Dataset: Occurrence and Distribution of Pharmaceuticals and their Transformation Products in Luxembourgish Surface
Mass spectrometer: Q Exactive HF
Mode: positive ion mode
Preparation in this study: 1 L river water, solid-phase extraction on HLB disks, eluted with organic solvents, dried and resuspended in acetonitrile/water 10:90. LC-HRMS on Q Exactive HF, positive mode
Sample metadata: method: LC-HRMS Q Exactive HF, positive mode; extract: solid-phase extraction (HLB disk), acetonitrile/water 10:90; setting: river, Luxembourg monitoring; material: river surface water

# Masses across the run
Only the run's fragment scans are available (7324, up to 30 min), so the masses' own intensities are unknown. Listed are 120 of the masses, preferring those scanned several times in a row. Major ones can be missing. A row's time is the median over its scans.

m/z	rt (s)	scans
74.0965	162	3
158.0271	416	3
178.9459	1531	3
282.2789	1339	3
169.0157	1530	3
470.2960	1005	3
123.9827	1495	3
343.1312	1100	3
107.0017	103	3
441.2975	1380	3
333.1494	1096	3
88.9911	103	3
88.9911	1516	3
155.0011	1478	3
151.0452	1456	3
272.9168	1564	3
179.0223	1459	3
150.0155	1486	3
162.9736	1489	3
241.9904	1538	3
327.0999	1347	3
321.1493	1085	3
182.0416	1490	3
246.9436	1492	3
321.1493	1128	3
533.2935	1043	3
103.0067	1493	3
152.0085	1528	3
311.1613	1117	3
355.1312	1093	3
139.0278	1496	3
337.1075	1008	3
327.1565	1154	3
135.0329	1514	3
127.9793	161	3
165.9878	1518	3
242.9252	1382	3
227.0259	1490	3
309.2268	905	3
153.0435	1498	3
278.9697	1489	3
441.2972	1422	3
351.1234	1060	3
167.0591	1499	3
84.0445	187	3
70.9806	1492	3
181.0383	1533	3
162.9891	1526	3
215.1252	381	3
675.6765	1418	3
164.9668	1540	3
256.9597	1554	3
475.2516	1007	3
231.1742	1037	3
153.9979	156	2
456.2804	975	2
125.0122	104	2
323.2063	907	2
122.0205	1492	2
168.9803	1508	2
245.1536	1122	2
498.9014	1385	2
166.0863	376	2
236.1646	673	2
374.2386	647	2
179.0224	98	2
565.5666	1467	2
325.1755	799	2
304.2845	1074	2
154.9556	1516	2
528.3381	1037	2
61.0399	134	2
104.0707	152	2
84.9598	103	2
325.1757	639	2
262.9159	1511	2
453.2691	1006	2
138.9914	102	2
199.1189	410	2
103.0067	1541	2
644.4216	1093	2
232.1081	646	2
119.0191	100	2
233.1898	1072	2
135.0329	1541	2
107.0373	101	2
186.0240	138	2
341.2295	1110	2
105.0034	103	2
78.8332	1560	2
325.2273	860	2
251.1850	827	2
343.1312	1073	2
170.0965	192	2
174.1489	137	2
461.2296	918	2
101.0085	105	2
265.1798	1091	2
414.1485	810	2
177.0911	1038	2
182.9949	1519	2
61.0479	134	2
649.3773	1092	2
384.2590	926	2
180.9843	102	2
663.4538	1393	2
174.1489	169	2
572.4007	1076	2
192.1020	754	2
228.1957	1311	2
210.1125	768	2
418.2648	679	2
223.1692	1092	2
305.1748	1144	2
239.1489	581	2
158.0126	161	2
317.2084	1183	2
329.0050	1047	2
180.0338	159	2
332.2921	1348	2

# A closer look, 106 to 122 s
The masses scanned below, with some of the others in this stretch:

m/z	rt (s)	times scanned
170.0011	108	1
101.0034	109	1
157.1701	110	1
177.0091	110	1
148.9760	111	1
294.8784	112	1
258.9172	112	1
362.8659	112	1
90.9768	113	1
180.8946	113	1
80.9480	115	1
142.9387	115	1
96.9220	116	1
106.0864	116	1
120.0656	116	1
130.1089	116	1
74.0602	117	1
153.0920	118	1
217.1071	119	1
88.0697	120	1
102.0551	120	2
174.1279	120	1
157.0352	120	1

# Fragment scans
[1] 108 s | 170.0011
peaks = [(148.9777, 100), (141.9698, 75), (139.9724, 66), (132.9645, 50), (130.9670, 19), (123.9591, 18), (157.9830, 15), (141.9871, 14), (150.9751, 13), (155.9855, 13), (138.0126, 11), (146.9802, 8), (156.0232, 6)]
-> Likely inorganic or metal-containing ion. Confidence 0.80.

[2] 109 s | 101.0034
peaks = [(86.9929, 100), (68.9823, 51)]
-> Tentative composition C2H6NaOS+. Another ion of the same compound would help confirm this. Much of the strong signal is not assigned to this ion.

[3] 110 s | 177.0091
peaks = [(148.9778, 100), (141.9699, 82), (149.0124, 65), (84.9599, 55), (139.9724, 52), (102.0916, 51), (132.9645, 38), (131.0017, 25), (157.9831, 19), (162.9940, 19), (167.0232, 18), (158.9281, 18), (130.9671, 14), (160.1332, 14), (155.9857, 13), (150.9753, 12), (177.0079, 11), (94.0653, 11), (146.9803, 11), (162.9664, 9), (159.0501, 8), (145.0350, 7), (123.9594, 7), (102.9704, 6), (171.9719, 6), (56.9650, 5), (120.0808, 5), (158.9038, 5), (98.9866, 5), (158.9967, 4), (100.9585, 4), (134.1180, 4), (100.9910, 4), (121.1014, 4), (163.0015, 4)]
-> Likely inorganic or metal-containing ion. Confidence 0.80.

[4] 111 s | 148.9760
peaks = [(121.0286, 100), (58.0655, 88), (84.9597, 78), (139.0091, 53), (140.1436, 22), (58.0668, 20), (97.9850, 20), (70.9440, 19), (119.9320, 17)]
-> Mass differences fit CH2O2 + H2O to 84.9597. No formula scored well. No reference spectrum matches.

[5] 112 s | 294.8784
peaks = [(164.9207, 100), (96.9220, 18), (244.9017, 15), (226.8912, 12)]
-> Likely inorganic or metal-containing ion. Confidence 0.80.

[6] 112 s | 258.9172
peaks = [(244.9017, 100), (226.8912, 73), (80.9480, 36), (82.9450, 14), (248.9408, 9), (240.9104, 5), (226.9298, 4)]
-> Likely inorganic or metal-containing ion. Confidence 0.80.

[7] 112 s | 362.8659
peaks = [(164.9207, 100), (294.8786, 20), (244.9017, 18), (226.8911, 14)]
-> Likely inorganic or metal-containing ion. Confidence 0.80.

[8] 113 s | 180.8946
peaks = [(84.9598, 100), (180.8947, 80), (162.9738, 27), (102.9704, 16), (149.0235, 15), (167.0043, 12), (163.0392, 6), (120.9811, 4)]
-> Likely inorganic or metal-containing ion. Confidence 0.80.

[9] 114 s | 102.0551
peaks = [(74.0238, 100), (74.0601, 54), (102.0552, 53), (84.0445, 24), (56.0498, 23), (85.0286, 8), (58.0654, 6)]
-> [M+H]+ of C4H7NO2, probably Homoserine lactone, NC1CCOC1=O. Confidence 0.76.
Candidates for C4H7NO2 [M+H]+, with the chance of each:
- Homoserine lactone, NC1CCOC1=O, p=76%
- not listed, p=24%
Fragment ions:
- 56.0498 = C3H6N+ (CH2O2 lost)
- 58.0654 = C3H8N+ (CO2 lost)
- 74.0238 = C2H4NO2+ (C2H4 lost)
- 74.0601 = C3H8NO+ (CO lost)
- 84.0445 = C4H6NO+ (H2O lost)
- 85.0286 = C4H5O2+ (NH3 lost)
- 102.0552 = C4H8NO2+ precursor

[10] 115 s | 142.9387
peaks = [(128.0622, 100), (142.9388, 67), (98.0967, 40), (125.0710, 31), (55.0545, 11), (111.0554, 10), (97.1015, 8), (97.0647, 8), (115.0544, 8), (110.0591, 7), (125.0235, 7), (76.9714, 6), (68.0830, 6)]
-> No formula scored well. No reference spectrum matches.

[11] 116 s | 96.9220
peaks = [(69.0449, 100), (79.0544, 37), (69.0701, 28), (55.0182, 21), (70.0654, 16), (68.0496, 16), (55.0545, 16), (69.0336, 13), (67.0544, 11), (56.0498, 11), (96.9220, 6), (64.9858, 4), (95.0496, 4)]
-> No formula scored well. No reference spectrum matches.

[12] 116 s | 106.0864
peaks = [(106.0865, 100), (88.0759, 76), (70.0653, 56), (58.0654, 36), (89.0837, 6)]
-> [M+H]+ of C4H11NO2, probably Diethanolamine, OCCNCCO. Confidence 0.78.
Candidates for C4H11NO2 [M+H]+, with the chance of each:
- Diethanolamine, OCCNCCO, p=78%
- not listed, p=22%
Fragment ions:
- 58.0654 = C3H8N+ (CH4O2 lost)
- 70.0653 = C4H8N+ (2 H2O lost)
- 88.0759 = C4H10NO+ (H2O lost)
- 106.0865 = C4H12NO2+ precursor

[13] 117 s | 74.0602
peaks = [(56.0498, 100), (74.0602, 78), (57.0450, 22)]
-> C3H8NO+; most likely C3H7NO as [M+H]+. No structure assigned. This scan alone may not settle the call. Confidence 0.91.
Candidates for C3H7NO [M+H]+, with the chance of each:
- N-Methylacetamide, CNC(C)=O, p=31%
- Dimethylformamide, CN(C)C=O, p=7%
- Oxazolidine, C1COCN1, p=4%
- Acetone oxime, CC(C)=NO, p=4%
- Propanamide, CCC(N)=O, p=4%
- not listed, p=50%
Fragment ions:
- 56.0498 = C3H6N+ (H2O lost)
- 74.0602 = C3H8NO+ precursor

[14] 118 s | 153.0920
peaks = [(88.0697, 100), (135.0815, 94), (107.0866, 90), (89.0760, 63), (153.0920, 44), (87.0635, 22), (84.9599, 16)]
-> Mass differences fit H2O to 135.0815, CH2O2 to 107.0866, CH2O2 + H2O to 89.0760. No formula scored well. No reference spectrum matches.

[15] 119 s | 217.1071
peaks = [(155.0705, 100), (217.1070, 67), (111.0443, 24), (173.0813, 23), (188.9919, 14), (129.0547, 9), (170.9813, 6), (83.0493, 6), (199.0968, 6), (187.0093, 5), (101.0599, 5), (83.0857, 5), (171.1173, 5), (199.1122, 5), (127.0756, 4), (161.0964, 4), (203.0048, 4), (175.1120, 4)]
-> C10H17O5+; most likely C10H16O5 as [M+H]+. No structure assigned. Confidence 0.79.
Candidates, with the chance of each:
- Lactone G (AA-DEG), O=C1CCCCC(=O)OCCOCCO1 as [M+H]+, p=21%
- bis(2-hydroxyethyl) hexanedioate, O=C(CCCCC(=O)OCCO)OCCO as [M+H-H2O]+, p=6%
- not listed, p=73%
Fragment ions:
- 83.0493 = C5H7O+
- 83.0857 = C6H11+
- 101.0599 = C5H9O2+
- 111.0443 = C6H7O2+
- 127.0756 = C7H11O2+ (C3H6O3 lost)
- 129.0547 = C6H9O3+ (C4H8O2 lost)
- 155.0705 = C8H11O3+ (C2H6O2 lost)
- 173.0813 = C8H13O4+ (C2H4O lost)
- 199.0968 = C10H15O4+ (H2O lost)
- 217.1070 = C10H17O5+ precursor

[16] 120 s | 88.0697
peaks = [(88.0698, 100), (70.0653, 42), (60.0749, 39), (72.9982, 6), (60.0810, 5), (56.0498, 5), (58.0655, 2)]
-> Mass differences fit CO to 60.0749. No formula scored well. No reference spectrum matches.

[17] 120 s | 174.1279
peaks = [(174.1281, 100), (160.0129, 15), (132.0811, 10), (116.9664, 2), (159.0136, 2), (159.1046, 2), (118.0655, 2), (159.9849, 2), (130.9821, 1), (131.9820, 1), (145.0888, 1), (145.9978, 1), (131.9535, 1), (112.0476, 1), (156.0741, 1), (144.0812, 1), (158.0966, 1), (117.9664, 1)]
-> C12H16N+; most likely C12H15N as [M+H]+. No structure assigned.

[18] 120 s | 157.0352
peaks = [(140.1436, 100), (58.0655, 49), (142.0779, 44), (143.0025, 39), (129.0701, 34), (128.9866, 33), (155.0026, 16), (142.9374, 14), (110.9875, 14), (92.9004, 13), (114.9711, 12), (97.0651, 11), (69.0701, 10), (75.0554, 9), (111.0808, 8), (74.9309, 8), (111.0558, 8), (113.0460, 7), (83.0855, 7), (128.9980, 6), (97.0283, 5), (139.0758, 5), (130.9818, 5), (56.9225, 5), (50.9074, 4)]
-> Tentative composition C4H13O2S2+. Another ion of the same compound would help confirm this.

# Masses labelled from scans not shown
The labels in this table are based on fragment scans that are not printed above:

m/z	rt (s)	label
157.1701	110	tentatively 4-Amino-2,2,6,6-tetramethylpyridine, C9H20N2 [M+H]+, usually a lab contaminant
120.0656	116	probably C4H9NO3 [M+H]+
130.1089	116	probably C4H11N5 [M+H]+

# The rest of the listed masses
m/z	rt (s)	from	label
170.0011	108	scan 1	probably an inorganic or metal-containing ion
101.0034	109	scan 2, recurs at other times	tentatively C2H6NaOS+ (the spectrum may be mixed) (perhaps background, or a peak's tail)
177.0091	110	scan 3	probably an inorganic or metal-containing ion
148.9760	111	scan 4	no label
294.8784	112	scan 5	probably an inorganic or metal-containing ion
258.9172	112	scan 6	probably an inorganic or metal-containing ion
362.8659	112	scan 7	probably an inorganic or metal-containing ion
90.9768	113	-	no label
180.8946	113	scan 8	probably an inorganic or metal-containing ion
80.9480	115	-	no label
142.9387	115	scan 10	no label
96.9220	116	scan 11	no label
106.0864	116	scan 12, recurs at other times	likely Diethanolamine, C4H11NO2 [M+H]+, usually a lab contaminant (perhaps background, or a peak's tail)
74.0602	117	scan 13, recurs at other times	probably C3H7NO [M+H]+ (perhaps background, or a peak's tail)
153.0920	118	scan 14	no label
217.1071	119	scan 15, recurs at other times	probably C10H16O5 [M+H]+ (perhaps background, or a peak's tail)
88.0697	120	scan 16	no label
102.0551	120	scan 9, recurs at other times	likely Homoserine lactone, C4H7NO2 [M+H]+ (perhaps background, or a peak's tail)
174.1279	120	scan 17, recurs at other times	probably C12H15N [M+H]+ (perhaps background, or a peak's tail)
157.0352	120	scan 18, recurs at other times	tentatively C4H13O2S2+ (perhaps background, or a peak's tail)